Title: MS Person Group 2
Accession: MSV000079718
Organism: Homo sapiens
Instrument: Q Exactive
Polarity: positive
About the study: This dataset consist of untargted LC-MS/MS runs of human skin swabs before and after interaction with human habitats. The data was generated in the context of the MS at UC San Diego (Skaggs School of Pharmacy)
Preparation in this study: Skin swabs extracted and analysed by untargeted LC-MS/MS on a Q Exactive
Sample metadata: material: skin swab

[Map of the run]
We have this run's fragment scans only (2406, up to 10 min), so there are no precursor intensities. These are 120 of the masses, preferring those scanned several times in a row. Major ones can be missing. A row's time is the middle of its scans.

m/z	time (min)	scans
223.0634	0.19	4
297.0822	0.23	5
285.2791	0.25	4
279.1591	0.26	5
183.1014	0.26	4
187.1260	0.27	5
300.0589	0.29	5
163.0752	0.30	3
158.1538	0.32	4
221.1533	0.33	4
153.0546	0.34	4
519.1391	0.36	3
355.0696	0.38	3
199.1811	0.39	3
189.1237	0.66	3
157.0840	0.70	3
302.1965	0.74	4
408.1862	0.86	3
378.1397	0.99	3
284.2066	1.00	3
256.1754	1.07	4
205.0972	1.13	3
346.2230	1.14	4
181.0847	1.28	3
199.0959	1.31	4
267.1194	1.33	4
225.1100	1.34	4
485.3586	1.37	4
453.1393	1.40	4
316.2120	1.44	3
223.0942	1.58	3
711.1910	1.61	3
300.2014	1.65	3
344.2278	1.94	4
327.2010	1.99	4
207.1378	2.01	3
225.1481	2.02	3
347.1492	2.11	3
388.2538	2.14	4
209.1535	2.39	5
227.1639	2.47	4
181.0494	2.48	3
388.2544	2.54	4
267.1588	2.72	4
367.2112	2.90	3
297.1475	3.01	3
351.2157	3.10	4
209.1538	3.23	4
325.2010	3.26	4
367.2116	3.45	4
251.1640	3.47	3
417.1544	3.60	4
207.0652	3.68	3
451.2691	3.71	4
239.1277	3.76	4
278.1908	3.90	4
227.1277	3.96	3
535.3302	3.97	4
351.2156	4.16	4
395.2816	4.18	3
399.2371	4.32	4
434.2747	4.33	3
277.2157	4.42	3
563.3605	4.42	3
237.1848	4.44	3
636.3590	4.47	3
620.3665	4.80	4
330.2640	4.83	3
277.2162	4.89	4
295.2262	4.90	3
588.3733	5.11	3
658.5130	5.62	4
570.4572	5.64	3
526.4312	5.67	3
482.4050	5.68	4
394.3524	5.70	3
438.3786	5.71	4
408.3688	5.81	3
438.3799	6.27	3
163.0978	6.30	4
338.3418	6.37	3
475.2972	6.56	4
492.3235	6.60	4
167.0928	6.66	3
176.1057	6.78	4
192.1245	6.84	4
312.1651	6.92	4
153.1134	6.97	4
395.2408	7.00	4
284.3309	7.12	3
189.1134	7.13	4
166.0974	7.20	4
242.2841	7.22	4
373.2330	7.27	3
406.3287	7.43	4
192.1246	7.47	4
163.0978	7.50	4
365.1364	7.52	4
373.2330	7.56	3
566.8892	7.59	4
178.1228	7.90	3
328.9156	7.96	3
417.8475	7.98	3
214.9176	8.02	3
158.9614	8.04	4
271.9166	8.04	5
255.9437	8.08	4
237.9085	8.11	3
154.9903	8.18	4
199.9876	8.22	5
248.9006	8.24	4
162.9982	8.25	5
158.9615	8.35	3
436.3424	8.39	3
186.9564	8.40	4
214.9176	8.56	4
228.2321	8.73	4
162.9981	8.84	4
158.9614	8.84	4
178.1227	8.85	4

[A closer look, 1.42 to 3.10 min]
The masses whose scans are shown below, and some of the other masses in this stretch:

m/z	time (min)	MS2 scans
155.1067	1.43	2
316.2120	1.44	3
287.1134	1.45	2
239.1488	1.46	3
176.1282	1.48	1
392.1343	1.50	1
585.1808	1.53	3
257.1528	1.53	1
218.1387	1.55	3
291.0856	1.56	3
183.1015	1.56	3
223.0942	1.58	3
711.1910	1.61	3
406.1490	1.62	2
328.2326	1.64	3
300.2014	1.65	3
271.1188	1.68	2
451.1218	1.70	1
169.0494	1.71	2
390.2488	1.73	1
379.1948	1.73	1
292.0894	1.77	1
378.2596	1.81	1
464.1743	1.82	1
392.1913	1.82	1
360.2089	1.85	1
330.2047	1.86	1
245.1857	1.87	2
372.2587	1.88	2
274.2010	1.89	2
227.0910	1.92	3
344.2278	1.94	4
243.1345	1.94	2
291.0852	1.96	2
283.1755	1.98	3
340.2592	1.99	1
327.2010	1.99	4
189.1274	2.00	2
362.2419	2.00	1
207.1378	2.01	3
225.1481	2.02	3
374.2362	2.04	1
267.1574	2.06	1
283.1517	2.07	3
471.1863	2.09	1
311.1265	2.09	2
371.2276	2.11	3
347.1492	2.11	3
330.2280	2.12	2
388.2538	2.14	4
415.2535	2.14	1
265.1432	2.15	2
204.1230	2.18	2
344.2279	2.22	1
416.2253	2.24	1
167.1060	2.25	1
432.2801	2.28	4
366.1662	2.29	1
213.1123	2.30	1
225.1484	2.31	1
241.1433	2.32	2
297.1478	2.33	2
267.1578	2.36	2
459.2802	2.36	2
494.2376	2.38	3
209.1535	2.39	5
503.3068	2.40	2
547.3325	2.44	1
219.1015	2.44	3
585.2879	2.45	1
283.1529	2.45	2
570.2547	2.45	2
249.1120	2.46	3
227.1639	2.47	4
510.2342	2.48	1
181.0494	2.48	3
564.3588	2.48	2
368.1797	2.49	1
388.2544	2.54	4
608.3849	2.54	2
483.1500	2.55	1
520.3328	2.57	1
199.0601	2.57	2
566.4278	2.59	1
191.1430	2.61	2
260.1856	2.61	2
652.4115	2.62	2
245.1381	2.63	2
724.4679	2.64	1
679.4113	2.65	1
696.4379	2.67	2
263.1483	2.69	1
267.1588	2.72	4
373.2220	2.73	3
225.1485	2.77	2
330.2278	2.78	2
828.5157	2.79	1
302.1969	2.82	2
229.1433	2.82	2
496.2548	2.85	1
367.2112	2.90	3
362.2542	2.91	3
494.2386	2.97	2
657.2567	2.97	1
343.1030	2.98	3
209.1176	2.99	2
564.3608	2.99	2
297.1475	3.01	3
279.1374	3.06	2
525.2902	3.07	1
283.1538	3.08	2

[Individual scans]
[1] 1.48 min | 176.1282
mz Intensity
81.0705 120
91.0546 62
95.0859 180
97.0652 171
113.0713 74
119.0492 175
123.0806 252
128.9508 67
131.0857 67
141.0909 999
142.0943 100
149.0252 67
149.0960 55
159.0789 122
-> Likely formula C8H14O3 ([M+NH4]+, ion C8H18NO3+). This scan alone may not settle the call. Estimated probability 0.91.
Peak formulas, by exact mass:
m/z 81.0705 C6H9+
m/z 91.0546 C7H7+
m/z 95.0859 C7H11+
m/z 97.0652 C6H9O+
m/z 141.0909 C8H13O2+ (loss of H2O + NH3)

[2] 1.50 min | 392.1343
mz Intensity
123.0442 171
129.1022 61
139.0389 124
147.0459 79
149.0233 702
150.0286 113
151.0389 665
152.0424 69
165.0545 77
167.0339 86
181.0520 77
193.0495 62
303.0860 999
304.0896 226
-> Likely formula C19H18O8 ([M+NH4]+, ion C19H22NO8+). Estimated probability 0.89.
Peak formulas, by exact mass:
m/z 123.0442 C7H7O2+
m/z 139.0389 C7H7O3+
m/z 149.0233 C8H5O3+
m/z 151.0389 C8H7O3+
m/z 165.0545 C9H9O3+
m/z 167.0339 C8H7O4+
m/z 193.0495 C10H9O4+
m/z 303.0860 C16H15O6+ (loss of C3H7NO2)

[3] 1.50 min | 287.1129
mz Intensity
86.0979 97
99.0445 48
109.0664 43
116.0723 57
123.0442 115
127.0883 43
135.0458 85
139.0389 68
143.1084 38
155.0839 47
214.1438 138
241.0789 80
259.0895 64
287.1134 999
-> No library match. Formula: undetermined. By mass alone: 139.0389 C7H7O3+, 123.0442 C7H7O2+, 99.0445 C5H7O2+.

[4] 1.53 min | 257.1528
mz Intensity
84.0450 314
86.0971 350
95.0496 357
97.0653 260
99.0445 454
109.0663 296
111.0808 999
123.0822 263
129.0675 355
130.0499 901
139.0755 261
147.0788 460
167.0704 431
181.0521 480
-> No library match. Formula: undetermined. By mass alone: 111.0808 C7H11O+, 99.0445 C5H7O2+, 97.0653 C6H9O+, 95.0496 C6H7O+, 86.0971 C5H12N+. Possible markers: 86.0971 (leucine or isoleucine immonium).

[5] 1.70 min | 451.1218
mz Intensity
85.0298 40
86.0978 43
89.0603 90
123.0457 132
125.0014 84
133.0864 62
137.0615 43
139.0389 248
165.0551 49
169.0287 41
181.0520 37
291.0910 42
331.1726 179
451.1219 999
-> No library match. Formula: undetermined. By mass alone: 139.0389 C7H7O3+, 133.0864 C6H13O3+, 89.0603 C4H9O2+. Possible markers: 133.0864 (polyethylene glycol unit), 89.0603 (polyethylene glycol unit).

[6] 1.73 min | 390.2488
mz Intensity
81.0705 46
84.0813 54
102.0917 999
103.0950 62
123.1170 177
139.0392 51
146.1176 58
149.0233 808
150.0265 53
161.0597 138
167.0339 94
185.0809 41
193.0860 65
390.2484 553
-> Likely formula C19H35NO7 ([M+H]+, ion C19H36NO7+). Estimated probability 0.78.
Peak formulas, by exact mass:
m/z 81.0705 C6H9+
m/z 84.0813 C5H10N+
m/z 102.0917 C5H12NO+
m/z 123.1170 C9H15+
m/z 139.0392 C7H7O3+
m/z 146.1176 C7H16NO2+
m/z 149.0233 C8H5O3+
m/z 161.0597 C10H9O2+
m/z 167.0339 C8H7O4+
m/z 185.0809 C9H13O4+
m/z 193.0860 C11H13O3+
m/z 390.2484 C19H36NO7+ (precursor)
Ranked candidates for C19H35NO7 [M+H]+:
CC1(C)CC(OC(=O)CCC(=O)OCCOCCO)CC(C)(C)N1CCO (in silico) (13%)
not listed (87%)

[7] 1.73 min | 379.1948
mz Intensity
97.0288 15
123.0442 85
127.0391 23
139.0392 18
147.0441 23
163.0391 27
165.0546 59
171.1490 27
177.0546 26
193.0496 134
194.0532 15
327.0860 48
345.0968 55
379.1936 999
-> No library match. Formula: undetermined. By mass alone: 139.0392 C7H7O3+, 127.0391 C6H7O3+, 123.0442 C7H7O2+, 97.0288 C5H5O2+.

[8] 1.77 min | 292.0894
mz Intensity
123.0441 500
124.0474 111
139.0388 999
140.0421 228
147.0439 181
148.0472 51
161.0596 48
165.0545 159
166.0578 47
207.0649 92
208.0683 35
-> [M+H]+ of C15H14O6, probably epicatechin, Oc1cc(O)c2c(c1)OC(c1ccc(O)c(O)c1)C(O)C2. Estimated probability 0.71. Likely class: Flavonoids. The selected precursor is its M+1 isotope peak.

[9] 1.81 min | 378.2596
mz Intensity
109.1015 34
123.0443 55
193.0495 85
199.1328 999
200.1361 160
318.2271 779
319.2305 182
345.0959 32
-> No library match. Formula candidates: C17H36N3O6+, score 0.21. By mass alone: 123.0443 C7H7O2+.

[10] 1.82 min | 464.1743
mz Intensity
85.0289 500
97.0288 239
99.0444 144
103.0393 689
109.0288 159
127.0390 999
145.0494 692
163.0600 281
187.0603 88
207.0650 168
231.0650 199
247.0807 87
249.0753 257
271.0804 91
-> Tentatively COc1cc(OC2OC(COC(=O)CC(C)(O)CC(=O)O)C(O)C(O)C2O)ccc1O or a related isomer (C19H26O12, [M+NH4]+). Estimated probability 0.51.
Peak formulas, by exact mass:
m/z 85.0289 C4H5O2+
m/z 97.0288 C5H5O2+
m/z 99.0444 C5H7O2+
m/z 103.0393 C4H7O3+
m/z 109.0288 C6H5O2+
m/z 127.0390 C6H7O3+
m/z 145.0494 C6H9O4+
m/z 163.0600 C6H11O5+
m/z 187.0603 C8H11O5+
m/z 207.0650 C11H11O4+
m/z 231.0650 C13H11O4+
m/z 247.0807 C10H15O7+
m/z 249.0753 C13H13O5+
m/z 271.0804 C12H15O7+
Ranked candidates for C19H26O12 [M+NH4]+:
COc1cc(OC2OC(COC(=O)CC(C)(O)CC(=O)O)C(O)C(O)C2O)ccc1O (28%)
not listed (72%)

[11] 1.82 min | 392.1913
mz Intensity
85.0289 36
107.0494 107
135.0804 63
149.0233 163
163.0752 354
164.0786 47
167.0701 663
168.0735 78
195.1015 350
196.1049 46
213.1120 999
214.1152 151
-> Tentatively Dihydrosyringin, COc1cc(CCCO)cc(OC)c1OC1OC(CO)C(O)C(O)C1O or a related isomer (C17H26O9, [M+NH4]+). Estimated probability 0.62. Likely class: Organooxygen compounds.
Peak formulas, by exact mass:
m/z 107.0494 C7H7O+
m/z 149.0233 C8H5O3+
m/z 163.0752 C10H11O2+
m/z 167.0701 C9H11O3+
m/z 195.1015 C11H15O3+
m/z 213.1120 C11H17O4+

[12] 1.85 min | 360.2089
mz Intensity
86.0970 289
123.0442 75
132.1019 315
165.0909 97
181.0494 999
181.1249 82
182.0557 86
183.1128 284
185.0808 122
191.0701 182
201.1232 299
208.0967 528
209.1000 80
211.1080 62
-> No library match. Formula: undetermined. By mass alone: 132.1019 C6H14NO2+, 123.0442 C7H7O2+, 86.0970 C5H12N+. Possible markers: 86.0970 (leucine or isoleucine immonium).

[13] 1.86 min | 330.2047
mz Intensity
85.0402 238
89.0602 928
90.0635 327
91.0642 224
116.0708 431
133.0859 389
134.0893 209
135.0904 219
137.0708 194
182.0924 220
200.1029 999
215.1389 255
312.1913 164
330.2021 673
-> Tentative composition C15H28N3O5+. Estimated probability 0.75.
Peak formulas, by exact mass:
m/z 85.0402 C3H5N2O+
m/z 89.0602 C4H9O2+
m/z 116.0708 C5H10NO2+
m/z 133.0859 C6H13O3+
m/z 137.0708 C7H9N2O+
m/z 182.0924 C8H12N3O2+
m/z 200.1029 C8H14N3O3+
m/z 215.1389 C10H19N2O3+
m/z 312.1913 C15H26N3O4+ (loss of H2O)
m/z 330.2021 C15H28N3O5+ (precursor)

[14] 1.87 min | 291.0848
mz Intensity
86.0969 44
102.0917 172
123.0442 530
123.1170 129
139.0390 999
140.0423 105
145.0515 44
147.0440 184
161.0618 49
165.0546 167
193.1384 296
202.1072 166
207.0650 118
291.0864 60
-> [M+H]+ of C15H14O6, probably epicatechin, Oc1cc(O)c2c(c1)OC(c1ccc(O)c(O)c1)C(O)C2. Estimated probability 0.80. Likely class: Flavonoids.
Peak formulas, by exact mass:
m/z 123.0442 C7H7O2+
m/z 139.0390 C7H7O3+
m/z 147.0440 C9H7O2+
m/z 165.0546 C9H9O3+
m/z 207.0650 C11H11O4+ (loss of C4H4O2)
m/z 291.0864 C15H15O6+ (precursor)
Ranked candidates for C15H14O6 [M+H]+:
epicatechin, Oc1cc(O)c2c(c1)OC(c1ccc(O)c(O)c1)C(O)C2 (80%)
not listed (20%)

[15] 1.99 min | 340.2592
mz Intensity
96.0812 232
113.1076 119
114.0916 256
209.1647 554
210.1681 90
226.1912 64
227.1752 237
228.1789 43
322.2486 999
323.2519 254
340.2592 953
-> [M+H]+ of C18H33N3O3; best candidate, uncertain: O=C1CCCCCNC(=O)CCCCCNC(=O)CCCCCN1. Estimated probability 0.52.
Peak formulas, by exact mass:
m/z 96.0812 C6H10N+
m/z 113.1076 C6H13N2+
m/z 114.0916 C6H12NO+
m/z 209.1647 C12H21N2O+
m/z 226.1912 C12H24N3O+
m/z 227.1752 C12H23N2O2+
m/z 322.2486 C18H32N3O2+ (loss of H2O)
m/z 340.2592 C18H34N3O3+ (precursor)
Ranked candidates:
O=C1CCCCCNC(=O)CCCCCNC(=O)CCCCCN1 as [M+H]+ (52%)
6-[6-(6-aminohexanoylamino)hexanoylamino]hexanoic acid, NCCCCCC(=O)NCCCCCC(=O)NCCCCCC(=O)O as [M+H-H2O]+ (4%)
not listed (44%)

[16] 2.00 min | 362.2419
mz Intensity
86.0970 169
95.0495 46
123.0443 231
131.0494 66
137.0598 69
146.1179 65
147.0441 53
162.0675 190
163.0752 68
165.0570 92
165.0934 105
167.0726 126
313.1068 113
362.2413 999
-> Appears at about the same time as scan 15, and together they fit one molecule, C18H33N3O3, as [M+H]+ there and [M+Na]+ here. The ion is then C18H33N3NaO3+.
Peak formulas, by exact mass:
m/z 86.0970 C5H12N+
m/z 95.0495 C6H7O+
m/z 123.0443 C7H7O2+
m/z 131.0494 C9H7O+
m/z 137.0598 C8H9O2+
m/z 146.1179 C7H16NO2+
m/z 147.0441 C9H7O2+
m/z 162.0675 C10H10O2+•
m/z 163.0752 C10H11O2+
m/z 167.0726 C12H9N+•
m/z 362.2413 C18H33N3NaO3+ (precursor)

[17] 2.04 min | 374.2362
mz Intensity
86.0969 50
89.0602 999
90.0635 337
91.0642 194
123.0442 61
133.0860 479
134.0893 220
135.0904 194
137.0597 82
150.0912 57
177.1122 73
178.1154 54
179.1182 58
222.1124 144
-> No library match. Formula: undetermined. By mass alone: 150.0912 C9H12NO+, 133.0860 C6H13O3+, 123.0442 C7H7O2+, 89.0602 C4H9O2+. Possible markers: 133.0860 (polyethylene glycol unit), 89.0602 (polyethylene glycol unit).

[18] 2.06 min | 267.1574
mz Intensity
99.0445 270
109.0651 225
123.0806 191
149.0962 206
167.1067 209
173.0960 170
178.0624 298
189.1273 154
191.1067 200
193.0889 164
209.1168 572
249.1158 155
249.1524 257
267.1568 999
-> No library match. Formula: undetermined. By mass alone: 149.0962 C10H13O+, 109.0651 C7H9O+, 99.0445 C5H7O2+.

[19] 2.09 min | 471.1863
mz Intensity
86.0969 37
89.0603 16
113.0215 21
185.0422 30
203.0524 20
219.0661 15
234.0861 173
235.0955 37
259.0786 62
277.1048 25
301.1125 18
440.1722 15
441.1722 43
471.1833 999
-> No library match. Formula: undetermined. By mass alone: 89.0603 C4H9O2+, 86.0969 C5H12N+.

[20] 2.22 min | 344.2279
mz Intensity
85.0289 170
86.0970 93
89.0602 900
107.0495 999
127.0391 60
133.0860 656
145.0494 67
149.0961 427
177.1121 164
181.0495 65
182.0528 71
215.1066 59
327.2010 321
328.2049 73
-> [M+NH4]+ of C14H30O8; best candidate, uncertain: heptaethylene glycol, OCCOCCOCCOCCOCCOCCOCCO. Estimated probability 0.64.
Peak formulas, by exact mass:
m/z 85.0289 C4H5O2+
m/z 89.0602 C4H9O2+
m/z 107.0495 C7H7O+
m/z 127.0391 C6H7O3+
m/z 133.0860 C6H13O3+
m/z 145.0494 C6H9O4+
m/z 149.0961 C10H13O+
m/z 177.1121 C8H17O4+
m/z 327.2010 C14H31O8+ (loss of NH3)
Ranked candidates for C14H30O8 [M+NH4]+:
heptaethylene glycol, OCCOCCOCCOCCOCCOCCOCCO (64%)
not listed (36%)

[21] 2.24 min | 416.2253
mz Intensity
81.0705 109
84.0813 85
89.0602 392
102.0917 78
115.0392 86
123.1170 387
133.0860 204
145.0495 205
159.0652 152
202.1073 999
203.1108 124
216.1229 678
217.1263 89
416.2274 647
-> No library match. Formula: undetermined. By mass alone: 133.0860 C6H13O3+, 123.1170 C9H15+, 115.0392 C5H7O3+, 102.0917 C5H12NO+, 89.0602 C4H9O2+, 84.0813 C5H10N+, 81.0705 C6H9+. Possible markers: 133.0860 (polyethylene glycol unit), 89.0602 (polyethylene glycol unit).

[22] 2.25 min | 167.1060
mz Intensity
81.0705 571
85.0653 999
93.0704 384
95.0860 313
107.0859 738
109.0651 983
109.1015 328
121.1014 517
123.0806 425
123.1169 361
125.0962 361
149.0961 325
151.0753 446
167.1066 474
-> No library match. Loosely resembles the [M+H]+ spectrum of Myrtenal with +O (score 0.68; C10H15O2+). Formula candidates: C10H15O2+, score 0.86. Under C10H15O2+: fragments: 151.0753 C9H11O2+, 149.0961 C10H13O+, 123.1169 C9H15+, 121.1014 C9H13+, 109.1015 C8H13+, 109.0651 C7H9O+, 107.0859 C8H11+, 95.0860 C7H11+, 93.0704 C7H9+, 85.0653 C5H9O+, 81.0705 C6H9+. Neutral losses: H2O to 149.0961, CO2 to 123.1169, CH2O2 to 121.1014, C2H4O2 to 107.0859.

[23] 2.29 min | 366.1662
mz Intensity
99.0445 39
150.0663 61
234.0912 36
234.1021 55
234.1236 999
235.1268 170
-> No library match. Formula candidates: C17H24N3O6+, score 0.25. Neutral losses: C5H8O4 to 234.1236.

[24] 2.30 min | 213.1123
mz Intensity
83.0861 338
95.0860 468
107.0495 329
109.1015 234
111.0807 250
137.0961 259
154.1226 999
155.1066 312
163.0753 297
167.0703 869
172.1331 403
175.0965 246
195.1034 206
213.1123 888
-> The ion is C11H17O4+. Estimated probability 0.98.
Peak formulas, by exact mass:
m/z 83.0861 C6H11+
m/z 95.0860 C7H11+
m/z 107.0495 C7H7O+
m/z 109.1015 C8H13+
m/z 111.0807 C7H11O+
m/z 137.0961 C9H13O+ (loss of C2H4O3)
m/z 155.1066 C9H15O2+ (loss of C2H2O2)
m/z 163.0753 C10H11O2+
m/z 167.0703 C9H11O3+ (loss of C2H6O)
m/z 175.0965 C8H15O4+ (loss of C3H2)
m/z 213.1123 C11H17O4+ (precursor)
Ranked candidates for C11H16O4 [M+H]+:
8-oxo-8-prop-2-ynoxyoctanoic acid, C#CCOC(=O)CCCCCCC(=O)O (20%)
not listed (80%)

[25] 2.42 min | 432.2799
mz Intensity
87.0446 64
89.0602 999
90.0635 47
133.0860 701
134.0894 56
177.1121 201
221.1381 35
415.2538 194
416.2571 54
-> [M+NH4]+ of C18H38O10, probably Nonaethylene glycol, OCCOCCOCCOCCOCCOCCOCCOCCOCCO. Estimated probability 0.87. Likely class: Organooxygen compounds.
Peak formulas, by exact mass:
m/z 87.0446 C4H7O2+
m/z 89.0602 C4H9O2+ (piece *CCOCCO)
m/z 133.0860 C6H13O3+ (piece *CCOCCOCCO)
m/z 177.1121 C8H17O4+ (piece *CCOCCOCCOCCO)
m/z 415.2538 C18H39O10+ (loss of NH3)
Ranked candidates for C18H38O10 [M+NH4]+:
Nonaethylene glycol, OCCOCCOCCOCCOCCOCCOCCOCCOCCO (87%)
not listed (13%)

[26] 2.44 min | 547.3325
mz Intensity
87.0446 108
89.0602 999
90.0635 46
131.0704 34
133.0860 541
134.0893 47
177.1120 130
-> [M+H]+ of C24H50O13, probably dodecaethylene glycol, OCCOCCOCCOCCOCCOCCOCCOCCOCCOCCOCCOCCO. Estimated probability 0.84. Likely class: Organooxygen compounds.
Peak formulas, by exact mass:
m/z 87.0446 C4H7O2+
m/z 89.0602 C4H9O2+ (piece *CCOCCO)
m/z 133.0860 C6H13O3+ (piece *CCOCCOCCO)
m/z 177.1120 C8H17O4+ (piece *CCOCCOCCOCCO)
Ranked candidates for C24H50O13 [M+H]+:
dodecaethylene glycol, OCCOCCOCCOCCOCCOCCOCCOCCOCCOCCOCCOCCO (84%)
not listed (16%)

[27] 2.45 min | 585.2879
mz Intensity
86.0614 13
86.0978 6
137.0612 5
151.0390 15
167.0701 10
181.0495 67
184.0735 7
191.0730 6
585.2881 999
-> Elutes with scan 26, and together they fit one molecule, C24H50O13, as [M+H]+ there and [M+K]+ here. [M+K]+ of C24H50O13, probably dodecaethylene glycol, OCCOCCOCCOCCOCCOCCOCCOCCOCCOCCOCCOCCO. Estimated probability 0.76. Likely class: Organooxygen compounds. Another ion of the same compound would help confirm this.
Peak formulas, by exact mass:
m/z 151.0390 C8H7O3+
m/z 167.0701 C9H11O3+
m/z 181.0495 C9H9O4+
m/z 585.2881 C24H50KO13+ (precursor)

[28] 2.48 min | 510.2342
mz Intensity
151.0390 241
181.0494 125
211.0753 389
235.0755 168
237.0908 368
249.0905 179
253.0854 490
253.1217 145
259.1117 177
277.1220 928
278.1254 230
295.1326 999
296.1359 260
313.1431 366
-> Likely formula C25H32O10 ([M+NH4]+, ion C25H36NO10+). Estimated probability 1.00.
Peak formulas, by exact mass:
m/z 151.0390 C8H7O3+
m/z 181.0494 C9H9O4+
m/z 211.0753 C14H11O2+
m/z 235.0755 C16H11O2+
m/z 237.0908 C16H13O2+
m/z 249.0905 C17H13O2+
m/z 253.0854 C16H13O3+
m/z 253.1217 C17H17O2+
m/z 259.1117 C19H15O+
m/z 277.1220 C19H17O2+
m/z 313.1431 C19H21O4+

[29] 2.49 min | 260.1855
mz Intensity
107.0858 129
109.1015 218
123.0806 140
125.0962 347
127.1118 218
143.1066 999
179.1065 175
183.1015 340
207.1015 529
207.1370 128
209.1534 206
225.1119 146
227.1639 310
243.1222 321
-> Likely formula C13H22O4 ([M+NH4]+, ion C13H26NO4+). Estimated probability 0.90.
Peak formulas, by exact mass:
m/z 107.0858 C8H11+
m/z 109.1015 C8H13+
m/z 127.1118 C8H15O+
m/z 143.1066 C8H15O2+
m/z 179.1065 C11H15O2+
m/z 183.1015 C10H15O3+

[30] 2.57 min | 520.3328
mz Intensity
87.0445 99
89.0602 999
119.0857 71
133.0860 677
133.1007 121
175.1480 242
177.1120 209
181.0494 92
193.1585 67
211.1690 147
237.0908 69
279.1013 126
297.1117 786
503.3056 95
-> [M+NH4]+ of C22H46O12, probably undecaethylene glycol, OCCOCCOCCOCCOCCOCCOCCOCCOCCOCCOCCO. Estimated probability 0.82. Likely class: Organooxygen compounds.
Peak formulas, by exact mass:
m/z 87.0445 C4H7O2+
m/z 89.0602 C4H9O2+ (piece *CCOCCO)
m/z 119.0857 C9H11+
m/z 133.0860 C6H13O3+ (piece *CCOCCOCCO)
m/z 133.1007 C10H13+
m/z 175.1480 C13H19+
m/z 177.1120 C8H17O4+ (piece *CCOCCOCCOCCO)
m/z 181.0494 C9H9O4+
m/z 193.1585 C13H21O+
m/z 211.1690 C13H23O2+
m/z 237.0908 C16H13O2+
m/z 503.3056 C22H47O12+ (loss of NH3)
Ranked candidates for C22H46O12 [M+NH4]+:
undecaethylene glycol, OCCOCCOCCOCCOCCOCCOCCOCCOCCOCCOCCO (82%)
not listed (18%)

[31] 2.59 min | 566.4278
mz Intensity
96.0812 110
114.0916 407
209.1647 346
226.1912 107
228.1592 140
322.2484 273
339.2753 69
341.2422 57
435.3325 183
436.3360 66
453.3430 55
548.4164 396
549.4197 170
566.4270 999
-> [M+H]+ of C30H55N5O5; best candidate, uncertain: O=C1CCCCCNC(=O)CCCCCNC(=O)CCCCCNC(=O)CCCCCNC(=O)CCCCCN1. Estimated probability 0.57.
Peak formulas, by exact mass:
m/z 96.0812 C6H10N+
m/z 114.0916 C6H12NO+
m/z 209.1647 C12H21N2O+
m/z 226.1912 C12H24N3O+
m/z 228.1592 C12H22NO3+
m/z 322.2484 C18H32N3O2+
m/z 339.2753 C18H35N4O2+
m/z 435.3325 C24H43N4O3+
m/z 453.3430 C24H45N4O4+
m/z 548.4164 C30H54N5O4+ (loss of H2O)
m/z 566.4270 C30H56N5O5+ (precursor)
Ranked candidates for C30H55N5O5 [M+H]+:
O=C1CCCCCNC(=O)CCCCCNC(=O)CCCCCNC(=O)CCCCCNC(=O)CCCCCN1 (57%)
not listed (43%)

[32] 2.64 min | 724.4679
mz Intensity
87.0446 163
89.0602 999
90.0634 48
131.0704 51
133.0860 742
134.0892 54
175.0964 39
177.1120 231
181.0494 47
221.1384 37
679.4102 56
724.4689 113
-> Tentative composition C32H70NO16+. Estimated probability 0.59.
Peak formulas, by exact mass:
m/z 87.0446 C4H7O2+
m/z 89.0602 C4H9O2+
m/z 131.0704 C6H11O3+
m/z 133.0860 C6H13O3+
m/z 177.1120 C8H17O4+
m/z 181.0494 C9H9O4+
m/z 679.4102 C30H63O16+ (loss of C2H7N)
m/z 724.4689 C32H70NO16+ (precursor)
Ranked candidates for C32H66O16 [M+NH4]+:
OCCOCCOCCOCCOCCOCCOCCOCCCCOCCOCCOCCOCCOCCOCCOCCO (in silico) (11%)
CCOCCOCCOCCOCCOCCOCCOCCOCCOCCOCCOCCOCCOCCOCCOCCO (4%)
not listed (85%)

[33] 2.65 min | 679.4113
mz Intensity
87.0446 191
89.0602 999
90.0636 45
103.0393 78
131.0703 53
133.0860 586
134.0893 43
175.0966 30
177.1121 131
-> [M+H]+ of C30H62O16, probably HO-PEG15-OH, OCCOCCOCCOCCOCCOCCOCCOCCOCCOCCOCCOCCOCCOCCOCCO. Estimated probability 0.86. Likely class: Organooxygen compounds.
Peak formulas, by exact mass:
m/z 87.0446 C4H7O2+
m/z 89.0602 C4H9O2+ (piece *CCOCCO)
m/z 103.0393 C4H7O3+
m/z 131.0703 C6H11O3+
m/z 133.0860 C6H13O3+ (piece *CCOCCOCCO)
m/z 177.1121 C8H17O4+ (piece *CCOCCOCCOCCO)
Ranked candidates for C30H62O16 [M+H]+:
HO-PEG15-OH, OCCOCCOCCOCCOCCOCCOCCOCCOCCOCCOCCOCCOCCOCCOCCO (86%)
not listed (14%)

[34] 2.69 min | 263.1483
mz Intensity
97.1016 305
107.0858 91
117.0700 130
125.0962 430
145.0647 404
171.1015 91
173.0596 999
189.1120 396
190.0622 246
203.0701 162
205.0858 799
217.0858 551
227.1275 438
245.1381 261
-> The ion is C12H23O6+. Much of the strong signal is not assigned to this ion.

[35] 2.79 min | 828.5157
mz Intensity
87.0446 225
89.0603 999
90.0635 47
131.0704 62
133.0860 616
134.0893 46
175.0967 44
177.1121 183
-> [M+NH4]+ of C36H74O19, probably OCCOCCOCCOCCOCCOCCOCCOCCOCCOCCOCCOCCOCCOCCOCCOCCOCCOCCO. Estimated probability 0.70. Likely class: Organooxygen compounds.
Peak formulas, by exact mass:
m/z 87.0446 C4H7O2+
m/z 89.0603 C4H9O2+ (piece *CCOCCO)
m/z 131.0704 C6H11O3+
m/z 133.0860 C6H13O3+ (piece *CCOCCOCCO)
m/z 175.0967 C8H15O4+
m/z 177.1121 C8H17O4+ (piece *CCOCCOCCOCCO)
Ranked candidates for C36H74O19 [M+NH4]+:
OCCOCCOCCOCCOCCOCCOCCOCCOCCOCCOCCOCCOCCOCCOCCOCCOCCOCCO (70%)
not listed (30%)

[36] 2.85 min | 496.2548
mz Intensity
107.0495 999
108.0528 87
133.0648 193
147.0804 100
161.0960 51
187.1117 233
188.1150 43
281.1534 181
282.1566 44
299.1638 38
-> Tentatively OCC1OC(OC(CCc2ccc(O)cc2)CC(O)CCc2ccc(O)cc2)C(O)C(O)C1O or a related isomer (C25H34O9, [M+NH4]+). Estimated probability 0.52.
Peak formulas, by exact mass:
m/z 107.0495 C7H7O+
m/z 133.0648 C9H9O+
m/z 147.0804 C10H11O+
m/z 161.0960 C11H13O+
m/z 187.1117 C13H15O+

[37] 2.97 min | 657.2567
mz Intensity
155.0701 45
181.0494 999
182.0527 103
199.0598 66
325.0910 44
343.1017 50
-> Tentative composition C34H41O13+. Estimated probability 0.83.
Peak formulas, by exact mass:
m/z 155.0701 C8H11O3+
m/z 181.0494 C9H9O4+
m/z 199.0598 C9H11O5+
m/z 325.0910 C15H17O8+
m/z 343.1017 C15H19O9+

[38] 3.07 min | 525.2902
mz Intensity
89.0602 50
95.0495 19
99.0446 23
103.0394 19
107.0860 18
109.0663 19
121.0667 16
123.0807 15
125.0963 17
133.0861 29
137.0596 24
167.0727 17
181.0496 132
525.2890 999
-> [M+Na]+ of C22H46O12, probably undecaethylene glycol, OCCOCCOCCOCCOCCOCCOCCOCCOCCOCCOCCO. Estimated probability 0.83. Likely class: Organooxygen compounds. Another ion of the same compound would help confirm this.
Peak formulas, by exact mass:
m/z 89.0602 C4H9O2+ (piece *CCOCCO)
m/z 95.0495 C6H7O+
m/z 99.0446 C5H7O2+
m/z 103.0394 C4H7O3+
m/z 107.0860 C8H11+
m/z 133.0861 C6H13O3+ (piece *CCOCCOCCO)
m/z 137.0596 C8H9O2+
m/z 181.0496 C9H9O4+
m/z 525.2890 C22H46NaO12+ (precursor)

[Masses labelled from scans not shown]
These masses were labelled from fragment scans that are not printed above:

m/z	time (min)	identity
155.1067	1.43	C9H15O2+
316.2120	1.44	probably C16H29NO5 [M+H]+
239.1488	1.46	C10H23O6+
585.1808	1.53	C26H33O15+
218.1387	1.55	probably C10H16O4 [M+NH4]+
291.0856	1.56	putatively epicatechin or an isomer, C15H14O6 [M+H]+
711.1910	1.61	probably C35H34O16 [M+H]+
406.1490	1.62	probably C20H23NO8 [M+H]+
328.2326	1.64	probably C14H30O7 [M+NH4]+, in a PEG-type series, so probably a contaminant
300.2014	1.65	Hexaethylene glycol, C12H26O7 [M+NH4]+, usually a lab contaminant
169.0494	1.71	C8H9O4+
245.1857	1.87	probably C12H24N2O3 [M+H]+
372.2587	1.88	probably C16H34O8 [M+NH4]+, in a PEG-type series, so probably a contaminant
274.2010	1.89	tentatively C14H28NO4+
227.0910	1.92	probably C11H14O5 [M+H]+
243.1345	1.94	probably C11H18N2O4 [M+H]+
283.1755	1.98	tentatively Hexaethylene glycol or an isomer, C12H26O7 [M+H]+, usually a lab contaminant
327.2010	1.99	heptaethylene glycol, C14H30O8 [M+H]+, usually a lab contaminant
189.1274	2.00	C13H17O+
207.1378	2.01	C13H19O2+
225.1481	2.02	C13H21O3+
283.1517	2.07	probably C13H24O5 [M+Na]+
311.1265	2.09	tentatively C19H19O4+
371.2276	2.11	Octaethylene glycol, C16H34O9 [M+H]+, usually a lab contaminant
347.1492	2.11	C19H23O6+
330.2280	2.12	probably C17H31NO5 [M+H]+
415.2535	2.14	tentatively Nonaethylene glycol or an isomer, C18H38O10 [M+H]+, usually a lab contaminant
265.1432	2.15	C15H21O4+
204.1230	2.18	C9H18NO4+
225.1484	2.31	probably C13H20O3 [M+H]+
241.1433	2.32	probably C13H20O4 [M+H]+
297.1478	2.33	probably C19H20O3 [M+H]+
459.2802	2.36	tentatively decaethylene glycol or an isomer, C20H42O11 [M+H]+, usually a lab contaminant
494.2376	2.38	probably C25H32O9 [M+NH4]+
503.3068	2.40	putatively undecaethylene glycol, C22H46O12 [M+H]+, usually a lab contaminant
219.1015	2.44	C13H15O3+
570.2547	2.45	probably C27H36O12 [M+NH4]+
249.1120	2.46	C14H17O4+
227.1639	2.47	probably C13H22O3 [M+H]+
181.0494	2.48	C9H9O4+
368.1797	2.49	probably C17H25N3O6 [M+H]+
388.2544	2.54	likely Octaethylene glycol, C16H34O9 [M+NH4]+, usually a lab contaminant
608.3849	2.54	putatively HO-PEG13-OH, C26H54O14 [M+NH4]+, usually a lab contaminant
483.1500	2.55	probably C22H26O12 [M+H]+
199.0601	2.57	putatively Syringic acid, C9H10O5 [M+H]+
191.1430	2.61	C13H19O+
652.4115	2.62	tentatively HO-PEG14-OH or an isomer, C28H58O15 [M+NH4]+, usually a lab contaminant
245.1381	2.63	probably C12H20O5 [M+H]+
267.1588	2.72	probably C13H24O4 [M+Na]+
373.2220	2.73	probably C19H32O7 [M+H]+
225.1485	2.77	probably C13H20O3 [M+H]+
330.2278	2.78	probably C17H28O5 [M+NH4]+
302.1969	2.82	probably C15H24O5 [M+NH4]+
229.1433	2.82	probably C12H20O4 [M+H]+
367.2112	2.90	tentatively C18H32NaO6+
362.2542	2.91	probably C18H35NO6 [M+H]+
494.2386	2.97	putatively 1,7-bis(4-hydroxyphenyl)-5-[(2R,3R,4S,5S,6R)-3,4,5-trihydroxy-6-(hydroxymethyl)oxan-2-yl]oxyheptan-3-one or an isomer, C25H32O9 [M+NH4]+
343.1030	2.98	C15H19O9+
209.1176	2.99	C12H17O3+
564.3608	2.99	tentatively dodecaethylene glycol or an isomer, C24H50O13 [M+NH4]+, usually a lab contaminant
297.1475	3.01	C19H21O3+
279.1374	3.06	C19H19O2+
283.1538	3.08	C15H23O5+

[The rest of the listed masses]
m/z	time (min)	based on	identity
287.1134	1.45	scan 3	unlabelled
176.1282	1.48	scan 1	probably C8H14O3 [M+NH4]+
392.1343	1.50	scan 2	probably C19H18O8 [M+NH4]+
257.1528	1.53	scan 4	unlabelled
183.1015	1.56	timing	probably [M+H-H2O]+ of the molecule that gives 218.1387 (C10H16O4)
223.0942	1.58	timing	probably [M+Na]+ of the molecule that gives 218.1387 (C10H16O4)
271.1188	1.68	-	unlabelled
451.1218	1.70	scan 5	unlabelled
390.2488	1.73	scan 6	probably C19H35NO7 [M+H]+
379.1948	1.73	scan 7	unlabelled
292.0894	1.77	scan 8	perhaps an isotope peak of C15H15O6+
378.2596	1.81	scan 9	unlabelled
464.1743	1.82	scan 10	tentatively COc1cc(OC2OC(COC(=O)CC(C)(O)CC(=O)O)C(O)C(O)C2O)ccc1O or an isomer, C19H26O12 [M+NH4]+
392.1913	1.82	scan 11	tentatively Dihydrosyringin or an isomer, C17H26O9 [M+NH4]+
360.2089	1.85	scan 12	unlabelled
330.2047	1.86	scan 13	tentatively C15H28N3O5+
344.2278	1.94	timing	probably [M+NH4]+ of the molecule that gives 327.2010 (heptaethylene glycol), usually a lab contaminant
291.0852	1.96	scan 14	likely epicatechin, C15H14O6 [M+H]+
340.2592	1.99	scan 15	tentatively O=C1CCCCCNC(=O)CCCCCNC(=O)CCCCCN1, C18H33N3O3 [M+H]+, usually a lab contaminant
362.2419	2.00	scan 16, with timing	probably [M+Na]+ of the molecule that gives 340.2592 (tentatively O=C1CCCCCNC(=O)CCCCCNC(=O)CCCCCN1), usually a lab contaminant
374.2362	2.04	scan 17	unlabelled
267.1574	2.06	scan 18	unlabelled
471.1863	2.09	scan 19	unlabelled
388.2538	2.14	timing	probably [M+NH4]+ of the molecule that gives 371.2276 (Octaethylene glycol), usually a lab contaminant
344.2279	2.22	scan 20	tentatively heptaethylene glycol, C14H30O8 [M+NH4]+, usually a lab contaminant
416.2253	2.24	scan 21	unlabelled
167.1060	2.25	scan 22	unlabelled
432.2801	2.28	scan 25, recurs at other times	likely Nonaethylene glycol, C18H38O10 [M+NH4]+, usually a lab contaminant (perhaps background, or a peak's tail)
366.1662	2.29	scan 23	unlabelled
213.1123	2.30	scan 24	C11H17O4+
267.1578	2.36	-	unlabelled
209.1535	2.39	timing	probably [M+H-H2O]+ of the molecule that gives 227.1639 (C13H22O3)
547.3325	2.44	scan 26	likely dodecaethylene glycol, C24H50O13 [M+H]+, usually a lab contaminant
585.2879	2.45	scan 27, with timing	probably [M+K]+ of the molecule that gives 547.3325 (likely dodecaethylene glycol), usually a lab contaminant
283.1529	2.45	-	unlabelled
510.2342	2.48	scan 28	probably C25H32O10 [M+NH4]+
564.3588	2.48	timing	probably [M+NH4]+ of the molecule that gives 547.3325 (likely dodecaethylene glycol), usually a lab contaminant
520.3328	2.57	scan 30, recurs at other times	likely undecaethylene glycol, C22H46O12 [M+NH4]+, usually a lab contaminant (perhaps background, or a peak's tail)
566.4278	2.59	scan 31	tentatively O=C1CCCCCNC(=O)CCCCCNC(=O)CCCCCNC(=O)CCCCCNC(=O)CCCCCN1, C30H55N5O5 [M+H]+, usually a lab contaminant
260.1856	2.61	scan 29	probably C13H22O4 [M+NH4]+
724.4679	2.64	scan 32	tentatively C32H70NO16+, in a PEG-type series, so probably a contaminant
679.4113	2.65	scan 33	likely HO-PEG15-OH, C30H62O16 [M+H]+, usually a lab contaminant
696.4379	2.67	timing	probably [M+NH4]+ of the molecule that gives 679.4113 (likely HO-PEG15-OH), usually a lab contaminant
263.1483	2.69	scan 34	probably C12H23O6+ (the spectrum may be mixed)
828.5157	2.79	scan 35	likely OCCOCCOCCOCCOCCOCCOCCOCCOCCOCCOCCOCCOCCOCCOCCOCCOCCOCCO, C36H74O19 [M+NH4]+, usually a lab contaminant
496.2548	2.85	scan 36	tentatively OCC1OC(OC(CCc2ccc(O)cc2)CC(O)CCc2ccc(O)cc2)C(O)C(O)C1O or an isomer, C25H34O9 [M+NH4]+
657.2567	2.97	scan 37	tentatively C34H41O13+
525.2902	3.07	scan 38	likely undecaethylene glycol, C22H46O12 [M+Na]+, usually a lab contaminant

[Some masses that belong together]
- At 1.55 min, 3 masses probably come from one molecule, C10H16O4: 218.1387 [M+NH4]+, 223.0942 [M+Na]+ and 183.1015 [M+H-H2O]+.
- At 1.99 min, 2 masses probably come from one molecule, tentatively O=C1CCCCCNC(=O)CCCCCNC(=O)CCCCCN1 (C18H33N3O3), usually a lab contaminant: 340.2592 [M+H]+ and 362.2419 [M+Na]+.
- At 1.99 min, 2 masses probably come from one molecule, heptaethylene glycol (C14H30O8), usually a lab contaminant: 327.2010 [M+H]+ and 344.2278 [M+NH4]+.
- At 2.11 min, 2 masses probably come from one molecule, Octaethylene glycol (C16H34O9), usually a lab contaminant: 371.2276 [M+H]+ and 388.2538 [M+NH4]+.
- At 2.44 min, 3 masses probably come from one molecule, likely dodecaethylene glycol (C24H50O13), usually a lab contaminant: 547.3325 [M+H]+, 564.3588 [M+NH4]+ and 585.2879 [M+K]+.
- At 2.47 min, 2 masses probably come from one molecule, C13H22O3: 227.1639 [M+H]+ and 209.1535 [M+H-H2O]+.
- At 2.65 min, 2 masses probably come from one molecule, likely HO-PEG15-OH (C30H62O16), usually a lab contaminant: 679.4113 [M+H]+ and 696.4379 [M+NH4]+.